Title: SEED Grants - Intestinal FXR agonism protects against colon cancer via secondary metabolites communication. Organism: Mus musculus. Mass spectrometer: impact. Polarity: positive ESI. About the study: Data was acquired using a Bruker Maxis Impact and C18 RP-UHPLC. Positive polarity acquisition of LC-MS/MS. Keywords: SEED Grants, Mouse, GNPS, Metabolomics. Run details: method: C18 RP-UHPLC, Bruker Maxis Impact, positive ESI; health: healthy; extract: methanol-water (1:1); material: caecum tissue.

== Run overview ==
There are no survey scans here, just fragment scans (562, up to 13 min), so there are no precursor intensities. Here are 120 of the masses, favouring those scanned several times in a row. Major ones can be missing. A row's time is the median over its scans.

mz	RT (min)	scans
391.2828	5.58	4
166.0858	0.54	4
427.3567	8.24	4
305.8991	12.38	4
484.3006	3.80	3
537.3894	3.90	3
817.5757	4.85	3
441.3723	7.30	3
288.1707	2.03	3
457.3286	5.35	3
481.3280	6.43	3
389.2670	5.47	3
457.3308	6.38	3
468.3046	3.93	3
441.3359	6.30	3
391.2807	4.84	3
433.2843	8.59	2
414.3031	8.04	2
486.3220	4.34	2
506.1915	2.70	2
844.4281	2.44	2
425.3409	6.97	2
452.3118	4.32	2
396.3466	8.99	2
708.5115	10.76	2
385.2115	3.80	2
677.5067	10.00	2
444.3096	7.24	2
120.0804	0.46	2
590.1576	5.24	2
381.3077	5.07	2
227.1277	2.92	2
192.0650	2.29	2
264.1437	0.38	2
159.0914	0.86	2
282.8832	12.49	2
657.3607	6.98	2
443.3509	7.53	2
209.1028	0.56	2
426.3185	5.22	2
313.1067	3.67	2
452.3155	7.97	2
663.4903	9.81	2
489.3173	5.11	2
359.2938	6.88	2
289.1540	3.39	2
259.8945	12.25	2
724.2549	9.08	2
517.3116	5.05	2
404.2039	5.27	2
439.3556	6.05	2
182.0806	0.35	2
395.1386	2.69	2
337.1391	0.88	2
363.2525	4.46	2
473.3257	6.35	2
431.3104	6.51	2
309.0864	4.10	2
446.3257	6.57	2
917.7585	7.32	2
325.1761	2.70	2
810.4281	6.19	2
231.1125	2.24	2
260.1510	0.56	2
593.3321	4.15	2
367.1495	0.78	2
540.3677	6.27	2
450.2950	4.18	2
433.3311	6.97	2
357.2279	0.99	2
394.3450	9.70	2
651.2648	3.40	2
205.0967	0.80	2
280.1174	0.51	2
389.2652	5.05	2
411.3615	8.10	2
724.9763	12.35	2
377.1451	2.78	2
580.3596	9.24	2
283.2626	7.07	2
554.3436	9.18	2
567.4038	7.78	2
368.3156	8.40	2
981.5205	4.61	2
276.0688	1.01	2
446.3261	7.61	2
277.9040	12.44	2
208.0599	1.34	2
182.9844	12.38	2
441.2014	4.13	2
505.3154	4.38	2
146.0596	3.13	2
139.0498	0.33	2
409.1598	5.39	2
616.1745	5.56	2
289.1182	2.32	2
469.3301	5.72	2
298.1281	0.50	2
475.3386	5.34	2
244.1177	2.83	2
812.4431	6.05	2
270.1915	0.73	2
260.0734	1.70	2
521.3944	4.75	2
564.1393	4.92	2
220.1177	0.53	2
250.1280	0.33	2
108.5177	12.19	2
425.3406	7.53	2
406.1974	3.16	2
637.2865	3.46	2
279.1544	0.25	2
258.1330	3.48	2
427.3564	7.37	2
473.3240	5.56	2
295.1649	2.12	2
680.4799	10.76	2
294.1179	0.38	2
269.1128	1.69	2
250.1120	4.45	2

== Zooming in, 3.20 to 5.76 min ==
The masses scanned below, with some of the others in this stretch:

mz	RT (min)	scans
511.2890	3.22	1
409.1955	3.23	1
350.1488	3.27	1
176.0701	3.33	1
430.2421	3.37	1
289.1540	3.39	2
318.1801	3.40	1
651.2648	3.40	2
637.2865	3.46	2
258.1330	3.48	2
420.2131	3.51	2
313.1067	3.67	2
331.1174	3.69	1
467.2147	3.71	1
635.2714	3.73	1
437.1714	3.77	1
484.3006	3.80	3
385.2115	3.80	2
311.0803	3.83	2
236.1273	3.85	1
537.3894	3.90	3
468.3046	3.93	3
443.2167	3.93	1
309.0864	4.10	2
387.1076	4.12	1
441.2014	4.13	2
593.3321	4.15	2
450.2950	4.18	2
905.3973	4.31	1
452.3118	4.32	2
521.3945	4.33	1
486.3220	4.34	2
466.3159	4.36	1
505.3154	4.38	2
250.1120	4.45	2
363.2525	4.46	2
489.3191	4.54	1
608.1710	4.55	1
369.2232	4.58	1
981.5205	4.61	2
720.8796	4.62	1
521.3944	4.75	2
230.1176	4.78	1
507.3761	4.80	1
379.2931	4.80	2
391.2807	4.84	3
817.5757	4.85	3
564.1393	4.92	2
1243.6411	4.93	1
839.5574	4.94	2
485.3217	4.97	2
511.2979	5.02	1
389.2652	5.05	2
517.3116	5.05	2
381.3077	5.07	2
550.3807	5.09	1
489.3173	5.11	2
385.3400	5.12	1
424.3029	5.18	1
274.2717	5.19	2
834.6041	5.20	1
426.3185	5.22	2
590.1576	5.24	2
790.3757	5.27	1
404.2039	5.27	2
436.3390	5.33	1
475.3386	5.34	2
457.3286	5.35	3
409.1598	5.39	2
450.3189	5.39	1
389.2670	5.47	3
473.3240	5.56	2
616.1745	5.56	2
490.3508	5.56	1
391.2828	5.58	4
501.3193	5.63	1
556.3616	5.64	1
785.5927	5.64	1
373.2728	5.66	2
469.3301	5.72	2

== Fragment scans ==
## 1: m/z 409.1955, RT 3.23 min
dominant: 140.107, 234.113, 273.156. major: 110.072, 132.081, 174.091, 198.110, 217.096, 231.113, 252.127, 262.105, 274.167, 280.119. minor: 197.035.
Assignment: Small ions: 140.107 C8H14NO+, 132.081 C9H10N+. No formula scored well. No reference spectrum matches.

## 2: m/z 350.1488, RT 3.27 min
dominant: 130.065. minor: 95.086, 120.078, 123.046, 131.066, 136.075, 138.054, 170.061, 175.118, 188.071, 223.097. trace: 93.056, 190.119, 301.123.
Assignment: Likely formula C20H19N3O3 ([M+H]+, ion C20H20N3O3+).
Peaks: 130.065: C9H8N+; 136.075: C8H10NO+; 138.054: C7H8NO2+; 188.071: C11H10NO2+

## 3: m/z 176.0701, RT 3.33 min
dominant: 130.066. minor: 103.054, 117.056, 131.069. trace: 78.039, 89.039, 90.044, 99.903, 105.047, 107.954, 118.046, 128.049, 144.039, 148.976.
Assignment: Tentative composition C10H10NO2+. This spectrum alone may not be enough to confirm it.
Peaks: 103.054: C8H7+; 130.066: C9H8N+
Ranked candidates for C10H9NO2 [M+H]+: Indole-3-acetic acid, O=C(O)Cc1c[nH]c2ccccc12, p=0.45; other, p=0.55

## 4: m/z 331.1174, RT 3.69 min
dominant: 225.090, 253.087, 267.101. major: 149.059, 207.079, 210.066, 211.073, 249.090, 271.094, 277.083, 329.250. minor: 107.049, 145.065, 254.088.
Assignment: Likely formula C18H18O6 ([M+H]+, ion C18H19O6+).
Peaks: 107.049: C7H7O+; 145.065: C10H9O+; 149.059: C9H9O2+; 207.079: C15H11O+; 210.066: C14H10O2+•; 225.090: C15H13O2+; 249.090: C17H13O2+; 267.101: C17H15O3+; 271.094: C16H15O4+

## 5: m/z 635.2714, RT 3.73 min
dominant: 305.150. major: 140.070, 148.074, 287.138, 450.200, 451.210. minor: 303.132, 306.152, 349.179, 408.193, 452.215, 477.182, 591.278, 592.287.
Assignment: Likely formula C33H38N4O9 ([M+H]+, ion C33H39N4O9+).
Peaks: 140.070: C7H10NO2+; 148.074: C7H8N4+•; 287.138: C16H19N2O3+; 303.132: C16H19N2O4+; 305.150: C16H21N2O4+; 349.179: C23H25O3+; 450.200: C25H28N3O5+; 477.182: C30H25N2O4+; 591.278: C32H39N4O7+

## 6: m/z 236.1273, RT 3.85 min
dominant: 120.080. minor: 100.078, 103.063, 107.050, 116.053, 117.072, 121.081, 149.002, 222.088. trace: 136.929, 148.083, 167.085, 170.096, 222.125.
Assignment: Likely formula C13H17NO3 ([M+H]+, ion C13H18NO3+).
Peaks: 120.080: C8H10N+; 170.096: C12H12N+
Ranked candidates for C13H17NO3 [M+H]+: Phe-C4:0, CCCC(=O)NC(Cc1ccccc1)C(=O)O, p=0.28; 2-(2-methylpropanoylamino)-3-phenylpropanoic acid, CC(C)C(=O)NC(Cc1ccccc1)C(=O)O, p=0.04; other, p=0.68

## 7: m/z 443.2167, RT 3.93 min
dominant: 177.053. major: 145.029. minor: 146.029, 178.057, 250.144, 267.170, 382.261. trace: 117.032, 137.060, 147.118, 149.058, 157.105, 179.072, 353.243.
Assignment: Ion formula C24H31N2O6+; adduct and structure open. Likely class: Cinnamic acids and derivatives.
Peaks: 177.053: C10H9O3+; 250.144: C14H20NO3+; 267.170: C14H23N2O3+

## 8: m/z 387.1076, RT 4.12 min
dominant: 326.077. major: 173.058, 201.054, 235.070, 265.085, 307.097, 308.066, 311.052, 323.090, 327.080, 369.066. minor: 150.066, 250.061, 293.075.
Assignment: Likely formula C20H18O8 ([M+H]+, ion C20H19O8+).
Peaks: 150.066: C9H10O2+•; 201.054: C12H9O3+; 250.061: C16H10O3+•; 265.085: C17H13O3+; 307.097: C19H15O4+; 308.066: C18H12O5+•; 323.090: C19H15O5+; 326.077: C18H14O6+•
Ranked candidates for C20H18O8 [M+H]+: DCA-CC, COc1cc(C2Oc3c(OC)cc(C=CC(=O)O)cc3C2C(=O)O)ccc1O, p=0.30; COc1cc(C=C(C(=O)O)C(=Cc2ccc(O)c(OC)c2)C(=O)O)ccc1O, p=0.10; 8,5'-Diferulic acid, COc1cc(C=C(C(=O)O)c2cc(C=CC(=O)O)cc(OC)c2O)ccc1O, p=0.08; COc1cc(C=C(C(=O)O)c2c(C=CC(=O)O)ccc(OC)c2O)ccc1O, p=0.07; 3,4-bis(4-hydroxy-3-methoxyphenyl)hexa-2,4-dienedioic acid, COc1cc(C(=CC(=O)O)C(=CC(=O)O)c2ccc(O)c(OC)c2)ccc1O, p=0.03; other, p=0.42

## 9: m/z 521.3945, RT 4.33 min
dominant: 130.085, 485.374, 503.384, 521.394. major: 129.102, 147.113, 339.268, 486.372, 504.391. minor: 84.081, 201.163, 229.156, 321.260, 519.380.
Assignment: Ion formula C30H53N2O5+; adduct and structure open.
Peaks: 84.081: C5H10N+; 129.102: C6H13N2O+; 130.085: C6H12NO2+; 147.113: C6H15N2O2+; 201.163: C15H21+; 485.374: C30H49N2O3+; 503.384: C30H51N2O4+; 504.391: C30H52N2O4+•; 521.394: C30H53N2O5+ precursor

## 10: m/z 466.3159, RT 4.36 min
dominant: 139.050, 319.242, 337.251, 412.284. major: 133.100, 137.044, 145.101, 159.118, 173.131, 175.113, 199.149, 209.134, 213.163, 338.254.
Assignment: Ion formula C26H44NO6+; adduct and structure open.
Peaks: 133.100: C10H13+; 137.044: C4H9O5+; 145.101: C11H13+; 173.131: C13H17+; 213.163: C16H21+; 319.242: C24H31+; 337.251: C24H33O+; 412.284: C26H38NO3+

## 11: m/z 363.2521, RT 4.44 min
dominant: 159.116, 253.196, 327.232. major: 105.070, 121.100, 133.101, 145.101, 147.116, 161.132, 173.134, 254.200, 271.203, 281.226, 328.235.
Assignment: Likely formula C22H34O4 ([M+H]+, ion C22H35O4+).
Peaks: 105.070: C8H9+; 121.100: C9H13+; 133.101: C10H13+; 145.101: C11H13+; 147.116: C11H15+; 159.116: C12H15+; 161.132: C12H17+; 253.196: C19H25+; 271.203: C19H27O+; 281.226: C21H29+; 327.232: C22H31O2+
Ranked candidates: Dinorhyocholic acid, CC(C(=O)O)C1CCC2C3C(O)C(O)C4CC(O)CCC4(C)C3CCC12C as [M+H-H2O]+, p=0.12; CC1C(=O)OC2CC3C4CCC5CC(O)C(O)CC5(C)C4CCC3(C)C21 as [M+H]+, p=0.09; CC(C(=O)O)C1CCC2C3CCC4CC(O)CCC4(C)C3C(=O)CC12C as [M+H]+, p=0.08; Dinoravicholic acid, CC(C(=O)O)C1C(O)CC2C3C(O)CC4CC(O)CCC4(C)C3CCC21C as [M+H-H2O]+, p=0.07; other, p=0.64

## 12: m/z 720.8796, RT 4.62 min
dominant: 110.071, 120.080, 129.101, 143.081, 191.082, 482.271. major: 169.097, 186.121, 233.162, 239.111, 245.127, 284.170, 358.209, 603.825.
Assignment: Small ions: 143.081 C6H11N2O2+, 120.080 C8H10N+, 110.071 C5H8N3+. Often a marker: 120.080 (phenylalanine immonium), 110.071 (histidine immonium); isomers are possible. No formula scored well. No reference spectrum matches.

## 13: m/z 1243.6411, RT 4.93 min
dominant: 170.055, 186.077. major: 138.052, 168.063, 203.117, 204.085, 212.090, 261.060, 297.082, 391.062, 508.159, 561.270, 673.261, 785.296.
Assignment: Small ions: 170.055 C6H8N3O3+. No formula scored well. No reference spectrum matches.

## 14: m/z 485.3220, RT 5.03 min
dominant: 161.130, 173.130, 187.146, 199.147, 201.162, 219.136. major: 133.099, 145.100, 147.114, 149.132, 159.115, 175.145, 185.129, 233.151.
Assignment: Tentative composition C30H45O5+. This scan alone may not settle the call. Some main peaks are unassigned, so the spectrum may be mixed.

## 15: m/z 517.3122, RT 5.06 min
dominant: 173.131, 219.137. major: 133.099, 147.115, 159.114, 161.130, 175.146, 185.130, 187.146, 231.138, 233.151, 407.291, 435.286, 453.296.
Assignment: Ion formula C30H45O7+; adduct and structure open. This scan alone may not settle the call. Some main peaks are unassigned, so the spectrum may be mixed.

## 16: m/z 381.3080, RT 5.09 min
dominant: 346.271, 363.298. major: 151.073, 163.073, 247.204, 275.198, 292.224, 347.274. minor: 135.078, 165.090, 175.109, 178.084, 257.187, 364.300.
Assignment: Tentative composition C22H41N2O3+. This scan alone may not settle the call.

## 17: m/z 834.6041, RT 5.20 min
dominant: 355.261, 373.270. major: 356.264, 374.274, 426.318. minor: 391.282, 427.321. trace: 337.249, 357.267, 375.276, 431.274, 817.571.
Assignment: Ion formula C48H84NO10+; adduct and structure open.
Peaks: 355.261: C24H35O2+; 373.270: C24H37O3+; 391.282: C24H39O4+; 426.318: C24H44NO5+

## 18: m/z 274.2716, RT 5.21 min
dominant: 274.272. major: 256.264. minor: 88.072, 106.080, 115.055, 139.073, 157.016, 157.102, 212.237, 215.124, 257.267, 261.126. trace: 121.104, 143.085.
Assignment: Ion formula C16H36NO2+; adduct and structure open. This scan alone may not settle the call.

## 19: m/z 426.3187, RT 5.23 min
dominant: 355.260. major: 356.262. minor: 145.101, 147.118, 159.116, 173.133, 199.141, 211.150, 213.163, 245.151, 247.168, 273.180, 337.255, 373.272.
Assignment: [M+NH4]+ of C24H40O5; probably cholic acid, CC(CCC(=O)O)C1CCC2C3C(O)CC4CC(O)CCC4(C)C3CC(O)C12C or a near isomer. This scan alone may not settle the call.
Peaks: 145.101: C11H13+; 159.116: C12H15+; 213.163: C16H21+; 355.260: C24H35O2+; 373.272: C24H37O3+
Ranked candidates for C24H40O5 [M+NH4]+: cholic acid, CC(CCC(=O)O)C1CCC2C3C(O)CC4CC(O)CCC4(C)C3CC(O)C12C, p=0.25; 1beta,3alpha,7alpha-Trihydroxy-5beta-cholan-24-oic Acid, CC(CCC(=O)O)C1CCC2C3C(O)CC4CC(O)CC(O)C4(C)C3CCC12C, p=0.08; avicholic acid, CC(CCC(=O)O)C1C(O)CC2C3C(O)CC4CC(O)CCC4(C)C3CCC21C, p=0.05; CC(CCC(=O)O)C1CC(O)C2C3CCC4CC(O)CCC4(C)C3C(O)CC12C, p=0.03; other, p=0.59

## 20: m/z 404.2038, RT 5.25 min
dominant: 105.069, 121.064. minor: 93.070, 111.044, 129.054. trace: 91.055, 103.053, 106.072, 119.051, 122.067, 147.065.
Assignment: Likely formula C22H26O6 ([M+NH4]+, ion C22H30NO6+).
Peaks: 93.070: C7H9+; 105.069: C8H9+; 111.044: C6H7O2+; 121.064: C8H9O+; 129.054: C6H9O3+; 147.065: C6H11O4+
Ranked candidates for C22H26O6 [M+NH4]+: Cc1ccc(C2OC3COC(c4ccc(C)cc4)OC3C(C(O)CO)O2)cc1, p=0.47; Cc1ccc(C2OCC(C(O)C(O)C3COC(c4ccc(C)cc4)O3)O2)cc1, p=0.09; Cc1ccccc1C1OC2COC(c3ccccc3C)OC2C(C(O)CO)O1, p=0.04; Cc1ccc(C2OCC(C3OC(c4ccc(C)cc4)OC3C(O)CO)O2)cc1, p=0.03; other, p=0.37

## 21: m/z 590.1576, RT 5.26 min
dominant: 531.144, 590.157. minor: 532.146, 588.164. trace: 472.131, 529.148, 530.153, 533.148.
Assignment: C25H23F3N7O7+ fits the precursor's mass; [M+H]+ of C25H22F3N7O7. Structure not assigned.

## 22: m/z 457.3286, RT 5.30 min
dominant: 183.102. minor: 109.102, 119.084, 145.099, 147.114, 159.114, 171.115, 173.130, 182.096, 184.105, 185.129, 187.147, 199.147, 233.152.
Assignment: Ion formula C29H45O4+; adduct and structure open. This scan alone may not settle the call.
Peaks: 119.084: C9H11+; 183.102: C10H15O3+; 187.147: C14H19+; 199.147: C15H19+; 233.152: C15H21O2+

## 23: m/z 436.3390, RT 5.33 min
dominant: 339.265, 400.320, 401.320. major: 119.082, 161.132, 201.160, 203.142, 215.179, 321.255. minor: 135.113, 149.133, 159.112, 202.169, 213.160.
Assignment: Likely formula C26H45NO4 ([M+H]+, ion C26H46NO4+).
Peaks: 161.132: C12H17+; 203.142: C14H19O+; 215.179: C16H23+; 321.255: C24H33+; 339.265: C24H35O+; 400.320: C26H42NO2+
Ranked candidates for C26H45NO4 [M+H]+: CC(CCC(=O)OCCN)C1CCC2C3CCC4CC(O)CCC4(C)C3CC(O)C12C (in silico), p=0.21; other, p=0.79

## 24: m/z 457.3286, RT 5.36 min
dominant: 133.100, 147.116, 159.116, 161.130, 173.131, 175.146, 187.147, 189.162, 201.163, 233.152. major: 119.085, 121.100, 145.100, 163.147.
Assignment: Likely formula C29H44O4 ([M+H]+, ion C29H45O4+).
Peaks: 119.085: C9H11+; 121.100: C9H13+; 133.100: C10H13+; 145.100: C11H13+; 147.116: C11H15+; 159.116: C12H15+; 173.131: C13H17+; 187.147: C14H19+; 189.162: C14H21+; 201.163: C15H21+; 233.152: C15H21O2+
Ranked candidates for C29H44O4 [M+H]+: 30-Norhederagenin, C=C1CCC2(C(=O)O)CCC3(C)C(=CCC4C5(C)CCC(O)C(C)(CO)C5CCC43C)C2C1, p=0.17; other, p=0.83

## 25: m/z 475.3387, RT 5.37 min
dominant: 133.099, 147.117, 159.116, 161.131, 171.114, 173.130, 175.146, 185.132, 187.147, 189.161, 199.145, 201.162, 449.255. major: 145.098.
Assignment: Tentative composition C29H47O5+. Another ion of the same compound would help confirm this. Some main peaks are unassigned, so the spectrum may be mixed.

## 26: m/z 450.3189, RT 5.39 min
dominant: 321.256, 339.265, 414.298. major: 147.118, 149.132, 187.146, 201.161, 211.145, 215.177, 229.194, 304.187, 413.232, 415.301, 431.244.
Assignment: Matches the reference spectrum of glycodeoxycholic acid. Formula C26H43NO5, ion [M+H]+, structure CC(CCC(=O)NCC(=O)O)C1CCC2C3CCC4CC(O)CCC4(C)C3CC(O)C12C.
Peaks: 149.132: C11H17+; 229.194: C17H25+; 321.256: C24H33+; 414.298: C26H40NO3+

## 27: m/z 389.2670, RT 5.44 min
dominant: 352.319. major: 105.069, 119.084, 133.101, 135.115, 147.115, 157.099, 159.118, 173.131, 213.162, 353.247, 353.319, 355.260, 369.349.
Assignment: Ion formula C24H37O4+; adduct and structure open. This scan alone may not settle the call. Some main peaks are unassigned, so the spectrum may be mixed.

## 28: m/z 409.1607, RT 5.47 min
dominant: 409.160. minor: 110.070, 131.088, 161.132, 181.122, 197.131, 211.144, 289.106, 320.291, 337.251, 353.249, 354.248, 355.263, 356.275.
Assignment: Tentative composition C22H26NaO6+. This scan alone may not settle the call.

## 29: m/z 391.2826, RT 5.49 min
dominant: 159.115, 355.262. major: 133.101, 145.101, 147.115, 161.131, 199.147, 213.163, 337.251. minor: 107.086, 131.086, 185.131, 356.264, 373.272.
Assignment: Likely formula C24H38O4 ([M+H]+, ion C24H39O4+).
Peaks: 107.086: C8H11+; 131.086: C10H11+; 133.101: C10H13+; 145.101: C11H13+; 185.131: C14H17+; 199.147: C15H19+; 213.163: C16H21+; 337.251: C24H33O+; 355.262: C24H35O2+; 373.272: C24H37O3+
Ranked candidates for C24H38O4 [M+H]+: CC(CCC(=O)O)C1CCC2C3CC(=O)C4CC(O)CCC4(C)C3CCC12C, p=0.09; 3beta,7beta-Dihydroxychol-5-en-24-oic Acid, CC(CCC(=O)O)C1CCC2C3C(O)C=C4CC(O)CCC4(C)C3CCC12C, p=0.05; other, p=0.86

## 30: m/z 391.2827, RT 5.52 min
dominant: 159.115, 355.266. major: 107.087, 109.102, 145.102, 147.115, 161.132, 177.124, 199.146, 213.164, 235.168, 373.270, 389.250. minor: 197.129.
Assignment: Ion formula C24H39O4+; adduct and structure open. This scan alone may not settle the call.

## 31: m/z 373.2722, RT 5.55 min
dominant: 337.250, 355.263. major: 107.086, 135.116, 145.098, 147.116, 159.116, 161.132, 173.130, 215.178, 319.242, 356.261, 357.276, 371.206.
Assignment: Ion formula C24H37O3+; adduct and structure open.
Peaks: 135.116: C10H15+; 147.116: C11H15+; 159.116: C12H15+; 161.132: C12H17+; 215.178: C16H23+; 319.242: C24H31+; 337.250: C24H33O+; 355.263: C24H35O2+

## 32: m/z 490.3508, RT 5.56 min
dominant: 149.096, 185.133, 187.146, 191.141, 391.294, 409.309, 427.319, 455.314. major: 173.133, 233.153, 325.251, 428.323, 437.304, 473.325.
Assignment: Likely formula C29H44O5 ([M+NH4]+, ion C29H48NO5+).
Peaks: 149.096: C10H13O+; 173.133: C13H17+; 185.133: C14H17+; 191.141: C13H19O+; 233.153: C15H21O2+; 325.251: C23H33O+; 409.309: C28H41O2+; 427.319: C28H43O3+; 437.304: C29H41O3+; 455.314: C29H43O4+; 473.325: C29H45O5+

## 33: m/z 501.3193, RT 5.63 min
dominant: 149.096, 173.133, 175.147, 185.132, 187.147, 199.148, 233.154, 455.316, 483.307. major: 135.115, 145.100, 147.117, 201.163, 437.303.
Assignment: Ion formula C30H45O6+; adduct and structure open.
Peaks: 147.117: C11H15+; 149.096: C10H13O+; 173.133: C13H17+; 175.147: C13H19+; 185.132: C14H17+; 187.147: C14H19+; 199.148: C15H19+; 201.163: C15H21+; 233.154: C15H21O2+; 437.303: C29H41O3+; 455.316: C29H43O4+; 483.307: C30H43O5+

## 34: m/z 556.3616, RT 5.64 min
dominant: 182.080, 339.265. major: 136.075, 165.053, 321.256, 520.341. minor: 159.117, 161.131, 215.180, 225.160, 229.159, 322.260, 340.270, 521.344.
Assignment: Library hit: Tyr-DCA; C33H49NO6; [M+H]+; CC(CCC(=O)NC(Cc1ccc(O)cc1)C(=O)O)C1CCC2C3CCC4CC(O)CCC4(C)C3CC(O)C12C. The spectrum does not separate it from Tyr-HDCA (CC(CCC(=O)NC(Cc1ccc(O)cc1)C(=O)O)C1CCC2C3CC(O)C4CC(O)CCC4(C)C3CCC12C).
Peaks: 136.075: C8H10NO+; 159.117: C12H15+; 182.080: C9H12NO3+; 229.159: C16H21O+; 321.256: C24H33+; 520.341: C33H46NO4+

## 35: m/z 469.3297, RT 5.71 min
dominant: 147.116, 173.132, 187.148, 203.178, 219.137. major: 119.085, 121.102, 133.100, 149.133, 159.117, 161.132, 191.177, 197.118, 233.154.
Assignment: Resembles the [M+H-H2O]+ spectrum of 3-O-acetyl-11-hydroxy-beta-boswellic acid (CC(=O)OC1CCC2(C)C(CCC3(C)C2C(O)C=C2C4C(C)C(C)CCC4(C)CCC23C)C1(C)C(=O)O, m/z 497.3625); the precursor differs by -C2H4. Ion formula C30H45O4+. The formula is firmer than the structure.
Peaks: 119.085: C9H11+; 121.102: C9H13+; 147.116: C11H15+; 149.133: C11H17+; 159.117: C12H15+; 161.132: C12H17+; 173.132: C13H17+; 187.148: C14H19+; 203.178: C15H23+; 219.137: C14H19O2+; 233.154: C15H21O2+

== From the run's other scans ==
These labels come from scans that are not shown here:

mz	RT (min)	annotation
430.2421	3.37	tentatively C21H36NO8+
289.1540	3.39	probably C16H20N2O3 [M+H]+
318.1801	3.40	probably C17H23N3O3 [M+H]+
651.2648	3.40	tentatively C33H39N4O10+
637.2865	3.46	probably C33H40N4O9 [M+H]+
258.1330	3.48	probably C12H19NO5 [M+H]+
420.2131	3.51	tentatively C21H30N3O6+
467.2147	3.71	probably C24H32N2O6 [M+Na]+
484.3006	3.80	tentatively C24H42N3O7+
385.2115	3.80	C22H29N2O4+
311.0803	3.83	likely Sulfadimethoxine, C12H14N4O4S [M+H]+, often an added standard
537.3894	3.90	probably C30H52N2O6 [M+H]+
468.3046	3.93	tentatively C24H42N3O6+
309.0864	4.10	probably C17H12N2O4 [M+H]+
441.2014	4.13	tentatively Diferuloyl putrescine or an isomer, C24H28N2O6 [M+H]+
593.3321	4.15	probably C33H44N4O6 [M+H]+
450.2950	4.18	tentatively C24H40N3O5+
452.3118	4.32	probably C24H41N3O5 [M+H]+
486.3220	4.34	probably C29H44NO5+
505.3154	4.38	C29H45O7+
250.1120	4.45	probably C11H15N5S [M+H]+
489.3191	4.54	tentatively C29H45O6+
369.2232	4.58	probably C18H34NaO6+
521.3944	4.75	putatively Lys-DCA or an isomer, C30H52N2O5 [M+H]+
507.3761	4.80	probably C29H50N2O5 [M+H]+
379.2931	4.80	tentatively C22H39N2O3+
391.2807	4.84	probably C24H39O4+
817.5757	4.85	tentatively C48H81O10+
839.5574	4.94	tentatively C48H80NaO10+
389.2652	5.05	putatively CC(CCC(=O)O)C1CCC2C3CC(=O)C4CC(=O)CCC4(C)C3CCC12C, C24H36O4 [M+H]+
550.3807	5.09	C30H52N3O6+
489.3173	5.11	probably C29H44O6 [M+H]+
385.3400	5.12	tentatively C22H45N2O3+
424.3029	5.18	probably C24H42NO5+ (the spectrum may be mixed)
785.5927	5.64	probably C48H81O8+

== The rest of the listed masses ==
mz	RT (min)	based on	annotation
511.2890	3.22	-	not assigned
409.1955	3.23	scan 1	not assigned
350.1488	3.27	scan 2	probably C20H19N3O3 [M+H]+
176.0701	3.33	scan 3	tentatively C10H10NO2+
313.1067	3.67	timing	probably [M+H-H2O]+ of the molecule that gives 331.1174 (C18H18O6)
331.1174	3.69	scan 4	probably C18H18O6 [M+H]+
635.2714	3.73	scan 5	probably C33H38N4O9 [M+H]+
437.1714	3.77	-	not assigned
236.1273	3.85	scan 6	probably C13H17NO3 [M+H]+
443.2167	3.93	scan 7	C24H31N2O6+
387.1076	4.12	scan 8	probably C20H18O8 [M+H]+
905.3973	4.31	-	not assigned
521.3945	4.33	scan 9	C30H53N2O5+
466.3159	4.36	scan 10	C26H44NO6+
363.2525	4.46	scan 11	probably C22H34O4 [M+H]+
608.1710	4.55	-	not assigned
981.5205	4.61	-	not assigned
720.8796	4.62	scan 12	not assigned
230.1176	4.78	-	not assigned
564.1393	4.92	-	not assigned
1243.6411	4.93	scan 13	not assigned
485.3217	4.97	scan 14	tentatively C30H45O5+ (the spectrum may be mixed)
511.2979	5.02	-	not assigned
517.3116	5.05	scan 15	probably C30H45O7+ (the spectrum may be mixed)
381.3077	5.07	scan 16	tentatively C22H41N2O3+
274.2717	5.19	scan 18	probably C16H36NO2+
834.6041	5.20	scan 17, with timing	probably [2M+NH4]+ of the molecule that gives 426.3185 (likely cholic acid or an isomer)
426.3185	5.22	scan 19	likely cholic acid or an isomer, C24H40O5 [M+NH4]+
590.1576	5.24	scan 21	probably C25H22F3N7O7 [M+H]+
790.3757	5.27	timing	probably [2M+NH4]+ of the molecule that gives 404.2039 (C22H26O6)
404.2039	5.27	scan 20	probably C22H26O6 [M+NH4]+
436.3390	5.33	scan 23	probably C26H45NO4 [M+H]+
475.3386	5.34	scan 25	tentatively C29H47O5+ (the spectrum may be mixed)
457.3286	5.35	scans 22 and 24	probably C29H44O4 [M+H]+
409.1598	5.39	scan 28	tentatively C22H26NaO6+
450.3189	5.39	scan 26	putatively glycodeoxycholic acid, C26H43NO5 [M+H]+
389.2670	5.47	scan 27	probably C24H37O4+ (the spectrum may be mixed)
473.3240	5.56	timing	probably [M+H]+ of the molecule that gives 490.3508 (C29H44O5)
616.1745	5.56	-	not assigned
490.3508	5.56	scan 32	probably C29H44O5 [M+NH4]+
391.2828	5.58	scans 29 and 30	probably C24H38O4 [M+H]+
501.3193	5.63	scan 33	C30H45O6+
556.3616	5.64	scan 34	putatively Tyr-DCA or an isomer, C33H49NO6 [M+H]+
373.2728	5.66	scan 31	C24H37O3+
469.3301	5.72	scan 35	C30H45O4+

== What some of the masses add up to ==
- At 3.69 min, 2 masses probably come from one molecule, C18H18O6: 331.1174 [M+H]+ and 313.1067 [M+H-H2O]+.
- At 5.22 min, 2 masses probably come from one molecule, likely cholic acid or an isomer (C24H40O5): 426.3185 [M+NH4]+ and 834.6041 [2M+NH4]+.
- At 5.27 min, 2 masses probably come from one molecule, C22H26O6: 404.2039 [M+NH4]+ and 790.3757 [2M+NH4]+.
- At 5.56 min, 2 masses probably come from one molecule, C29H44O5: 490.3508 [M+NH4]+ and 473.3240 [M+H]+.